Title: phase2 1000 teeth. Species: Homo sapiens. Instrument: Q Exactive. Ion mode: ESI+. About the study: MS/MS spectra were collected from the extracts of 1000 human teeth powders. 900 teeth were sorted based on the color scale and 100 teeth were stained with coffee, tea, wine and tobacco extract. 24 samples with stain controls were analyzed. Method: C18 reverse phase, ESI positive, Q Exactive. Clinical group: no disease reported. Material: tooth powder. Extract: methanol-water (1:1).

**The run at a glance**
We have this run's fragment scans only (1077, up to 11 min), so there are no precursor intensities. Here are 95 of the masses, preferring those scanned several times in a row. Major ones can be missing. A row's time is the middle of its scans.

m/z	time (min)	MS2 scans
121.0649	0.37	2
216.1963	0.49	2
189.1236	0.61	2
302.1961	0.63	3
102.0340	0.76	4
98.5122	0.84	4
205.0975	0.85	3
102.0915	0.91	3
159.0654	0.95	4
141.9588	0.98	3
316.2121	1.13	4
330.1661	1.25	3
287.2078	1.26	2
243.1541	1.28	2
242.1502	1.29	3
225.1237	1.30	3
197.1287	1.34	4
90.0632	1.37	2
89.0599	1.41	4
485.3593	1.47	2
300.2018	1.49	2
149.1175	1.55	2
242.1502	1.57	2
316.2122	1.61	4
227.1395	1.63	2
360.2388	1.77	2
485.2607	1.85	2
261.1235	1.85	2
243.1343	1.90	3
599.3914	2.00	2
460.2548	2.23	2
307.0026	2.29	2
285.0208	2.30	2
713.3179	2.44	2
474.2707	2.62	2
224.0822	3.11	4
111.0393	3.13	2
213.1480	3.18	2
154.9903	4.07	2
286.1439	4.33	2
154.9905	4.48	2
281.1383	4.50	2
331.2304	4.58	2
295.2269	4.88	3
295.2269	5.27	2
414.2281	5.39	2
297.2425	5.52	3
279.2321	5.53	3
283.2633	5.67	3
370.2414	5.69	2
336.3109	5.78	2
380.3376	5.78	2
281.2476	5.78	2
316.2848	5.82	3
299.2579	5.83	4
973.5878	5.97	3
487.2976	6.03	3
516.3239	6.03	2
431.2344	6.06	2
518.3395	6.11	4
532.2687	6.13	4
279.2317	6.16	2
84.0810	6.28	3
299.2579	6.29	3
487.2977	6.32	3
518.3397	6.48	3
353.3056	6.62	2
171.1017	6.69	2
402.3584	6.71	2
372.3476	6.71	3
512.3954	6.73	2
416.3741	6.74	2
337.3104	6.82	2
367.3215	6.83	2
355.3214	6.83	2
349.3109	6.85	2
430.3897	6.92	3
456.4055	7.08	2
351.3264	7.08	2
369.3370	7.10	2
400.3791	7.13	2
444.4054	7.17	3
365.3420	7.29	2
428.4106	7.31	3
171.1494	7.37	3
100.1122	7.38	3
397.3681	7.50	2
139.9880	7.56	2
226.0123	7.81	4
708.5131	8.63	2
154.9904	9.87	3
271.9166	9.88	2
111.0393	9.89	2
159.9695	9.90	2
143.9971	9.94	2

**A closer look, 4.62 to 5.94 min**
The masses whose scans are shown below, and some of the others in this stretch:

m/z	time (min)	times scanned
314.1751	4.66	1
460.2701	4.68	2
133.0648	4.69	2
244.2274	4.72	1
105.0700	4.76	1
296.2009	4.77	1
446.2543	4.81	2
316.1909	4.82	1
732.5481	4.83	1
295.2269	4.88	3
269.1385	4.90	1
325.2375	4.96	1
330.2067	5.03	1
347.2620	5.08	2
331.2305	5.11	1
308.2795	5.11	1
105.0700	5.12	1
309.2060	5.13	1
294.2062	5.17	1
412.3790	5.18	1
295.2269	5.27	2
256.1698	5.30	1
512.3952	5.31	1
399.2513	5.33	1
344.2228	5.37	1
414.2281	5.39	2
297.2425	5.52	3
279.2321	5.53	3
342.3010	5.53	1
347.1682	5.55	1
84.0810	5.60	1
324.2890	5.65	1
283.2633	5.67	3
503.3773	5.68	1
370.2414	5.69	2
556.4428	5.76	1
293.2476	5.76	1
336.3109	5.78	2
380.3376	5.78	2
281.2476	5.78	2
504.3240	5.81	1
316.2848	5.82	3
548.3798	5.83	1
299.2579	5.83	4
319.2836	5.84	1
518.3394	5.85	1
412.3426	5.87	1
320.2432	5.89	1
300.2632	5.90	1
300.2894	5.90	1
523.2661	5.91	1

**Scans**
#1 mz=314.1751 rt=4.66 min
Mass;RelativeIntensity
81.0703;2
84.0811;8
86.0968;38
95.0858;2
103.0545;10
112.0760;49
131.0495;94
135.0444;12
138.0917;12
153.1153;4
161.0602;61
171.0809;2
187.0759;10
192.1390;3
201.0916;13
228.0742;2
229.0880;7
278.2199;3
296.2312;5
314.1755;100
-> Ion formula C19H24NO3+; adduct and structure open. Confidence 1.00.
Peak formulas, by exact mass:
  314.1755 = C19H24NO3+ (precursor)
  201.0916 = C13H13O2+
  187.0759 = C12H11O2+
  161.0602 = C10H9O2+
  138.0917 = C8H12NO+
  135.0444 = C8H7O2+
  131.0495 = C9H7O+
  112.0760 = C6H10NO+
  103.0545 = C8H7+
  86.0968 = C5H12N+
  84.0811 = C5H10N+

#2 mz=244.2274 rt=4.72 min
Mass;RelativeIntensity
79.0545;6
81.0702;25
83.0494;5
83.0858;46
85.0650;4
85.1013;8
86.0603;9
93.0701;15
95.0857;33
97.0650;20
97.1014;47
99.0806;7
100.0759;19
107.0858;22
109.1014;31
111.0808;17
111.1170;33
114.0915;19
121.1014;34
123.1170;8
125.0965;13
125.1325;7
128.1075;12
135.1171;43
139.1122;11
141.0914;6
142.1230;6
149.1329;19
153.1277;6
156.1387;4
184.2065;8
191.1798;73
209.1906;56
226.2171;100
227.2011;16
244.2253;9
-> Ion formula C14H30NO2+; adduct and structure open. Confidence 1.00.
Peak formulas, by exact mass:
  244.2253 = C14H30NO2+ (precursor)
  227.2011 = C14H27O2+ (loss of NH3)
  226.2171 = C14H28NO+ (loss of H2O)
  209.1906 = C14H25O+ (loss of H2O + NH3)
  191.1798 = C14H23+ (loss of 2 H2O + NH3)
  184.2065 = C12H26N+ (loss of C2H4O2)
  149.1329 = C11H17+
  142.1230 = C8H16NO+
  128.1075 = C7H14NO+
  125.1325 = C9H17+
  125.0965 = C8H13O+
  123.1170 = C9H15+
  121.1014 = C9H13+
  114.0915 = C6H12NO+
  111.1170 = C8H15+
  111.0808 = C7H11O+
  109.1014 = C8H13+
  107.0858 = C8H11+
  100.0759 = C5H10NO+
  99.0806 = C6H11O+
  97.1014 = C7H13+
  97.0650 = C6H9O+
  95.0857 = C7H11+
  93.0701 = C7H9+
  86.0603 = C4H8NO+
  85.1013 = C6H13+
  85.0650 = C5H9O+
  83.0858 = C6H11+
  83.0494 = C5H7O+
  81.0702 = C6H9+
  79.0545 = C6H7+

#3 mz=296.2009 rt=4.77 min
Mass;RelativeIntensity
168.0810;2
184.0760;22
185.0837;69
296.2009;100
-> The ion is best explained as C20H26NO+.
Peak formulas, by exact mass:
  296.2009 = C20H26NO+ (precursor)
  185.0837 = C12H11NO+•
  184.0760 = C12H10NO+

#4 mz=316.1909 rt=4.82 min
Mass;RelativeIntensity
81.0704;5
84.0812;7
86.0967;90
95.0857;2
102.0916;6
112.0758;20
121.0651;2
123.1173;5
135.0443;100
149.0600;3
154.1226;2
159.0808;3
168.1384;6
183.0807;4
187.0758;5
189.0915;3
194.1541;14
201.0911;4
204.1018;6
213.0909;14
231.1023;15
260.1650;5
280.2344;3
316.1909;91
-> Formula C19H25NO3, ion [M+H]+. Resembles piperettine (O=C(CCCCC=Cc1ccc2c(c1)OCO2)N1CCCCC1) but not peak for peak; possibly an isomer.
Peak formulas, by exact mass:
  316.1909 = C19H26NO3+ (precursor)
  231.1023 = C14H15O3+ (loss of C5H11N)
  213.0909 = C14H13O2+
  194.1541 = C12H20NO+
  189.0915 = C12H13O2+
  187.0758 = C12H11O2+
  135.0443 = C8H7O2+
  112.0758 = C6H10NO+
  86.0967 = C5H12N+
  84.0812 = C5H10N+
  81.0704 = C6H9+

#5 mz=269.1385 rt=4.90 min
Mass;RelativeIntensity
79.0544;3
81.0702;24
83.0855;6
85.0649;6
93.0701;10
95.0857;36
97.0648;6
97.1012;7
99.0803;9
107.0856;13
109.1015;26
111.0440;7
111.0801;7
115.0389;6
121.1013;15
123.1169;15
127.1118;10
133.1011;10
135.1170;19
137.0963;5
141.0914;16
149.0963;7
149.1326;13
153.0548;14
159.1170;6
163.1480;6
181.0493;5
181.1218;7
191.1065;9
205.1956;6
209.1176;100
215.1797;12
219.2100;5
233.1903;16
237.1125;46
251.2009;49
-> Ion C14H21O5+, likely [M+H]+ of C14H20O5; structure open. Confidence 0.97.
Peak formulas, by exact mass:
  237.1125 = C13H17O4+ (loss of CH4O)
  209.1176 = C12H17O3+ (loss of C2H4O2)
  191.1065 = C12H15O2+ (loss of C2H6O3)
  181.1218 = C11H17O2+ (loss of C3H4O3)
  181.0493 = C9H9O4+ (loss of C5H12O)
  163.1480 = C12H19+
  159.1170 = C12H15+
  153.0548 = C8H9O3+
  149.1326 = C11H17+
  149.0963 = C10H13O+
  141.0914 = C8H13O2+
  137.0963 = C9H13O+
  135.1170 = C10H15+
  133.1011 = C10H13+
  127.1118 = C8H15O+
  123.1169 = C9H15+
  121.1013 = C9H13+
  115.0389 = C5H7O3+
  111.0801 = C7H11O+
  111.0440 = C6H7O2+
  109.1015 = C8H13+
  107.0856 = C8H11+
  99.0803 = C6H11O+
  97.1012 = C7H13+
  97.0648 = C6H9O+
  95.0857 = C7H11+
  93.0701 = C7H9+
  85.0649 = C5H9O+
  83.0855 = C6H11+
  81.0702 = C6H9+

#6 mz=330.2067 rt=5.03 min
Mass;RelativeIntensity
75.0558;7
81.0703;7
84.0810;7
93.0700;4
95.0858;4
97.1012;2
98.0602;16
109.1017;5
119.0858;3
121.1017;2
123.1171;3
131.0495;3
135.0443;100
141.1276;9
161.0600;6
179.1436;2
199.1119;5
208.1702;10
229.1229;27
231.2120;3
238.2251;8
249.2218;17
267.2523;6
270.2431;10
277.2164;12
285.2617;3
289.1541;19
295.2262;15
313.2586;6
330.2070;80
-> Tentatively Piperamide-C9:1, O=C(CCCCCCC=Cc1ccc2c(c1)OCO2)N1CCCC1 (C20H27NO3, [M+H]+). Confidence 0.50. Likely class: Benzodioxoles.
Peak formulas, by exact mass:
  330.2070 = C20H28NO3+ (precursor)
  229.1229 = C15H17O2+
  208.1702 = C13H22NO+
  199.1119 = C14H15O+
  161.0600 = C10H9O2+
  141.1276 = C9H17O+
  135.0443 = C8H7O2+
  109.1017 = C8H13+
  98.0602 = C5H8NO+
  84.0810 = C5H10N+
  81.0703 = C6H9+
Possible structures for C20H27NO3 [M+H]+ (probability):
  Piperamide-C9:1, O=C(CCCCCCC=Cc1ccc2c(c1)OCO2)N1CCCC1, p=0.50
  none of these, p=0.50

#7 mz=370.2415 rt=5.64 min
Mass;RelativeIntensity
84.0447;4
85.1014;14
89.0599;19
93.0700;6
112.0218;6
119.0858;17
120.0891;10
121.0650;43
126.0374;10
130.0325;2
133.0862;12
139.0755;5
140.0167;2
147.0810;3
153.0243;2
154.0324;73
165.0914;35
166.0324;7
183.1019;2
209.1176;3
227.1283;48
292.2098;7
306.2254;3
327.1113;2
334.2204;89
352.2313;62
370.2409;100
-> Precursor loses H2O to 352.2313, 2 H2O to 334.2204. Fragments with one fitting formula: 133.0862 C6H13O3+, 121.0650 C8H9O+, 119.0858 C9H11+, 93.0700 C7H9+, 89.0599 C4H9O2+, 85.1014 C6H13+.

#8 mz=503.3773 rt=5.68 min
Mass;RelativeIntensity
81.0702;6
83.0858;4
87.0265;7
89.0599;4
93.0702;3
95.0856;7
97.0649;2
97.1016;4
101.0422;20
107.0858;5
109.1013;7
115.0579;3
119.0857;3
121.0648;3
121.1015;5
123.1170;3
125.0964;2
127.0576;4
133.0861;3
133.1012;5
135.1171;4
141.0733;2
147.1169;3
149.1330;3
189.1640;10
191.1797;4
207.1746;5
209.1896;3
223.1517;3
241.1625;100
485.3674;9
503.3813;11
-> Best ion formula, uncertain: C27H52NO7+. The selected precursor is its M+1 isotope peak.

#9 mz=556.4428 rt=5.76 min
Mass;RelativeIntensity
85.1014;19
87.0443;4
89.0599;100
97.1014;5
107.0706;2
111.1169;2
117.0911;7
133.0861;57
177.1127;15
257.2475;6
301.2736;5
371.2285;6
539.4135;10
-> [M+NH4]+ of C28H58O9; a weak lead is Octaethylene glycol monododecyl ether, CCCCCCCCCCCCOCCOCCOCCOCCOCCOCCOCCOCCO or something close to it. Confidence 0.58.
Peak formulas, by exact mass:
  371.2285 = C16H35O9+
  301.2736 = C18H37O3+
  257.2475 = C16H33O2+
  177.1127 = C8H17O4+
  133.0861 = C6H13O3+
  117.0911 = C6H13O2+
  97.1014 = C7H13+
  89.0599 = C4H9O2+
  87.0443 = C4H7O2+
  85.1014 = C6H13+

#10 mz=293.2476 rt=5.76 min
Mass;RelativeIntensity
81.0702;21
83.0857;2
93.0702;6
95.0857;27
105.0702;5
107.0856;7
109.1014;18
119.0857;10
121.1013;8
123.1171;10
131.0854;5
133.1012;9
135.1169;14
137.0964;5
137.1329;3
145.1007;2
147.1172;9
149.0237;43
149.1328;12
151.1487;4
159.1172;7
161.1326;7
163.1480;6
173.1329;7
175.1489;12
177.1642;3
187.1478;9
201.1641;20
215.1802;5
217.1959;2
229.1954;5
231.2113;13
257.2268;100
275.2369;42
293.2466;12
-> Ion C19H33O2+, likely [M+H]+ of C19H32O2; structure open. Confidence 0.87.
Peak formulas, by exact mass:
  293.2466 = C19H33O2+ (precursor)
  275.2369 = C19H31O+ (loss of H2O)
  257.2268 = C19H29+ (loss of 2 H2O)
  231.2113 = C17H27+ (loss of C2H6O2)
  229.1954 = C17H25+
  215.1802 = C16H23+
  175.1489 = C13H19+
  163.1480 = C12H19+
  161.1326 = C12H17+
  159.1172 = C12H15+
  151.1487 = C11H19+
  149.1328 = C11H17+
  147.1172 = C11H15+
  137.0964 = C9H13O+
  135.1169 = C10H15+
  133.1012 = C10H13+
  131.0854 = C10H11+
  123.1171 = C9H15+
  121.1013 = C9H13+
  119.0857 = C9H11+
  109.1014 = C8H13+
  107.0856 = C8H11+
  105.0702 = C8H9+
  95.0857 = C7H11+
  93.0702 = C7H9+
  81.0702 = C6H9+

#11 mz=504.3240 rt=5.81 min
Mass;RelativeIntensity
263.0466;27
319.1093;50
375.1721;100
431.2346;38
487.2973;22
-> Tentatively CC(C)(C)c1cc2c(c(C(C)(C)C)c1)OP(=O)(O)Oc1c(cc(C(C)(C)C)cc1C(C)(C)C)C2 (C29H43O4P, [M+NH4]+). Confidence 0.63.
Peak formulas, by exact mass:
  487.2973 = C29H44O4P+ (loss of NH3)
  431.2346 = C25H36O4P+ (loss of C4H11N)
  375.1721 = C21H28O4P+
  319.1093 = C17H20O4P+
  263.0466 = C13H12O4P+
Possible structures for C29H43O4P [M+NH4]+ (probability):
  CC(C)(C)c1cc2c(c(C(C)(C)C)c1)OP(=O)(O)Oc1c(cc(C(C)(C)C)cc1C(C)(C)C)C2, p=0.63
  none of these, p=0.37

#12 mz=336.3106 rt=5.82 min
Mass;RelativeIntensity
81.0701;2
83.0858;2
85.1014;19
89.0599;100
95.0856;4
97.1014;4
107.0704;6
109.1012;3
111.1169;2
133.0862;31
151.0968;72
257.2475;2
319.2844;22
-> [M+NH4]+ of C18H38O4; probably Triethylene Glycol Monododecyl Ether, CCCCCCCCCCCCOCCOCCOCCO or a near isomer. Confidence 0.72.
Peak formulas, by exact mass:
  319.2844 = C18H39O4+ (loss of NH3)
  151.0968 = C6H15O4+
  107.0704 = C4H11O3+
  85.1014 = C6H13+

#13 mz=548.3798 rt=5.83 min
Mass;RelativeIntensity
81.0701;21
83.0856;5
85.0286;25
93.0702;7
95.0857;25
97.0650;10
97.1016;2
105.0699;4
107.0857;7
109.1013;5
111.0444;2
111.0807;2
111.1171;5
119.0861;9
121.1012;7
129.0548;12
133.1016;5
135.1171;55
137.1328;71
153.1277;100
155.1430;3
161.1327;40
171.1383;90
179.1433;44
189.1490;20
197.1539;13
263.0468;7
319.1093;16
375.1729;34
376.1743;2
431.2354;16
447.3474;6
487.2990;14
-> Ion C28H54NO9+, likely [M+NH4]+ of C28H50O9; structure open. Confidence 0.98. Likely class: Fatty Acyls.
Peak formulas, by exact mass:
  197.1539 = C12H21O2+
  189.1490 = C10H21O3+
  179.1433 = C12H19O+
  171.1383 = C10H19O2+
  161.1327 = C12H17+
  153.1277 = C10H17O+
  137.1328 = C10H17+
  135.1171 = C10H15+
  133.1016 = C10H13+
  129.0548 = C6H9O3+
  121.1012 = C9H13+
  119.0861 = C9H11+
  111.1171 = C8H15+
  109.1013 = C8H13+
  107.0857 = C8H11+
  105.0699 = C8H9+
  97.0650 = C6H9O+
  95.0857 = C7H11+
  93.0702 = C7H9+
  85.0286 = C4H5O2+
  83.0856 = C6H11+
  81.0701 = C6H9+
Possible structures for C28H50O9 [M+NH4]+ (probability):
  CCCCCCC=CCC(CC(=O)OC(CCCCCCC)CC(=O)O)OC1OC(C)C(O)C(O)C1O, p=0.29
  CCCCCCC=CCC(CC(=O)O)OC(=O)CC(CCCCCCC)OC1OC(C)C(O)C(O)C1O (in silico), p=0.04
  none of these, p=0.67

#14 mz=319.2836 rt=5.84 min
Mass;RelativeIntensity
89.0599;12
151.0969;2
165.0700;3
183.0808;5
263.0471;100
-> Appears at about the same time as scan 12, and together they fit one molecule, C18H38O4, as [M+NH4]+ there and [M+H]+ here. So this ion is probably C18H39O4+.

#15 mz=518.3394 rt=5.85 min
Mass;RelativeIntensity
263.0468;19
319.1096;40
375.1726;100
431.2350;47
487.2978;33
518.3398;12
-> Candidate ion formulas, none certain: C30H49NO4P+, score 0.39. Precursor loses CH5N to 487.2978.

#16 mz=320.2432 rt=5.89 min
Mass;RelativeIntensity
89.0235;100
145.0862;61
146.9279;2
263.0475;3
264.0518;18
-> Ion C16H34NO5+, likely [M+NH4]+ of C16H30O5; structure open. Confidence 0.80.
Peak formulas, by exact mass:
  145.0862 = C7H13O3+
  89.0235 = C3H5O3+

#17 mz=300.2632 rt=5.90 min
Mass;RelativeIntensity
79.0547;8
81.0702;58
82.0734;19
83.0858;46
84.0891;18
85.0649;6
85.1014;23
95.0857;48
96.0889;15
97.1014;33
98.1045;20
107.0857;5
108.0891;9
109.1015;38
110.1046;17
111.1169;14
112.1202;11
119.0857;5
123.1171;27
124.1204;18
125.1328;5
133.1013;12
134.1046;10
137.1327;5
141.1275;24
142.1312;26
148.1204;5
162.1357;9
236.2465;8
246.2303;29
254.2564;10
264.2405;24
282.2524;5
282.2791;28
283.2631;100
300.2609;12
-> Best ion formula, uncertain: C18H35O3+. The selected precursor is its M+1 isotope peak.

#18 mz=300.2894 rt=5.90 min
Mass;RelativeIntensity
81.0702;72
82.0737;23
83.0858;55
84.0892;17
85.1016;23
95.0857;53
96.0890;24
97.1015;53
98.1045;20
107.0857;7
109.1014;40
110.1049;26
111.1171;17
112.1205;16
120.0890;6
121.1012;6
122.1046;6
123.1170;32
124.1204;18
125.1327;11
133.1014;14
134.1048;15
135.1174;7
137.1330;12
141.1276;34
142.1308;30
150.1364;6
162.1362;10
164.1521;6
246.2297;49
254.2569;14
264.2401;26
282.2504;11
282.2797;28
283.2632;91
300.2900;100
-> Ion C18H38NO2+, likely [M+H]+ of C18H37NO2; structure open. Confidence 0.74.
Peak formulas, by exact mass:
  300.2900 = C18H38NO2+ (precursor)
  283.2632 = C18H35O2+ (loss of NH3)
  282.2797 = C18H36NO+ (loss of H2O)
  141.1276 = C9H17O+
  137.1330 = C10H17+
  135.1174 = C10H15+
  133.1014 = C10H13+
  125.1327 = C9H17+
  123.1170 = C9H15+
  121.1012 = C9H13+
  111.1171 = C8H15+
  109.1014 = C8H13+
  107.0857 = C8H11+
  97.1015 = C7H13+
  95.0857 = C7H11+
  85.1016 = C6H13+
  83.0858 = C6H11+
  81.0702 = C6H9+
Possible structures for C18H37NO2 [M+H]+ (probability):
  Palmitoylethanolamide, CCCCCCCCCCCCCCCC(=O)NCCO, p=0.07
  2-aminoethyl hexadecanoate, CCCCCCCCCCCCCCCC(=O)OCCN, p=0.03
  none of these, p=0.90

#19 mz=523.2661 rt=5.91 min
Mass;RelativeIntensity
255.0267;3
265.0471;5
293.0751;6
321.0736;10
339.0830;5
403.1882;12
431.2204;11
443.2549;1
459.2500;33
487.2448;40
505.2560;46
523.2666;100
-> Candidate ion formulas, none certain: C26H39N2O9+, score 0.67. Top candidate: [M+H]+ of C26H38N2O9. Under C26H39N2O9+: assigned ions: 505.2560 C26H37N2O8+, 487.2448 C26H35N2O7+, 459.2500 C25H35N2O6+, 431.2204 C23H31N2O6+, 403.1882 C21H27N2O6+, 339.0830 C14H15N2O8+, 321.0736 C14H13N2O7+, 265.0471 C11H9N2O6+. Precursor loses H2O to 505.2560, 2 H2O to 487.2448, CH2O2 + H2O to 459.2500.

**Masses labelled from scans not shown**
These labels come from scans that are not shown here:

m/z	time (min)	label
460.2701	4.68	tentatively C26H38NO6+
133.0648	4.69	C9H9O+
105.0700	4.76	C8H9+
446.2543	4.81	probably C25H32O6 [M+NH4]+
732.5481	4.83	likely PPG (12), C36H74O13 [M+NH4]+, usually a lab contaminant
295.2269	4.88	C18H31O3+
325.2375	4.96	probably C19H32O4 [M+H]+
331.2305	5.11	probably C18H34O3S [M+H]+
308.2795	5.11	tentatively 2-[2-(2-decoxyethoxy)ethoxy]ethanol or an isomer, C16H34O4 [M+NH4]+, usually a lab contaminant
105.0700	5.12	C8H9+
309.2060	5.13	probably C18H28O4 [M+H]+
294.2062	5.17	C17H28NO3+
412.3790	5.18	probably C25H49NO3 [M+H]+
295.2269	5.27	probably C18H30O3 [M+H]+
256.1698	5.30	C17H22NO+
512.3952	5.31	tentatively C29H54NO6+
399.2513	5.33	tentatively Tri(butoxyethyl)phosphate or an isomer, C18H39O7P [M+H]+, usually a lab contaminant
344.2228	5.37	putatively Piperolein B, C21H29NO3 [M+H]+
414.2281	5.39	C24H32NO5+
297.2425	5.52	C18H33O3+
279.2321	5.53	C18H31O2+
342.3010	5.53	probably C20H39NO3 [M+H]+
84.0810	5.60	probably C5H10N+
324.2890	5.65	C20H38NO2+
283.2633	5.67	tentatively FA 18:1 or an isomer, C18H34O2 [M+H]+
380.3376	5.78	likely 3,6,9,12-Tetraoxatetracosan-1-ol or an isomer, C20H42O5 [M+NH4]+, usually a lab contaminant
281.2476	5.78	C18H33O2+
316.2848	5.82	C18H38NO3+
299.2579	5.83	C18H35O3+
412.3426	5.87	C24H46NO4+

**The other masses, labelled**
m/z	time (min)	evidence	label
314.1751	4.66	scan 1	C19H24NO3+
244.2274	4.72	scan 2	C14H30NO2+
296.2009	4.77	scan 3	C20H26NO+
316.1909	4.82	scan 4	tentatively piperettine or an isomer, C19H25NO3 [M+H]+
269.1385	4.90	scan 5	probably C14H20O5 [M+H]+
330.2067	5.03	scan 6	tentatively Piperamide-C9:1, C20H27NO3 [M+H]+
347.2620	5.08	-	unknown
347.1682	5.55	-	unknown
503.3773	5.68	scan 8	perhaps an isotope peak of C27H52NO7+
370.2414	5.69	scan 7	unknown
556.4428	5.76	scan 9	tentatively Octaethylene glycol monododecyl ether or an isomer, C28H58O9 [M+NH4]+, usually a lab contaminant
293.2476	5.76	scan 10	probably C19H32O2 [M+H]+
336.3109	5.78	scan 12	likely Triethylene Glycol Monododecyl Ether or an isomer, C18H38O4 [M+NH4]+, usually a lab contaminant
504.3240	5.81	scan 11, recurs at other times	tentatively CC(C)(C)c1cc2c(c(C(C)(C)C)c1)OP(=O)(O)Oc1c(cc(C(C)(C)C)cc1C(C)(C)C)C2, C29H43O4P [M+NH4]+, usually a lab contaminant (perhaps background, or a peak's tail)
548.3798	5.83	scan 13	probably C28H50O9 [M+NH4]+
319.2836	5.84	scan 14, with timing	probably [M+H]+ of the molecule that gives 336.3109 (likely Triethylene Glycol Monododecyl Ether or an isomer), usually a lab contaminant
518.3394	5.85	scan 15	unknown
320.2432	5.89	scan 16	probably C16H30O5 [M+NH4]+
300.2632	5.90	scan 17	perhaps an isotope peak of C18H35O3+
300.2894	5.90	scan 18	probably C18H37NO2 [M+H]+
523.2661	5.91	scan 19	unknown

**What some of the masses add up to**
- At 5.78 min, 2 masses probably come from one molecule, likely Triethylene Glycol Monododecyl Ether or an isomer (C18H38O4), usually a lab contaminant: 336.3109 [M+NH4]+ and 319.2836 [M+H]+.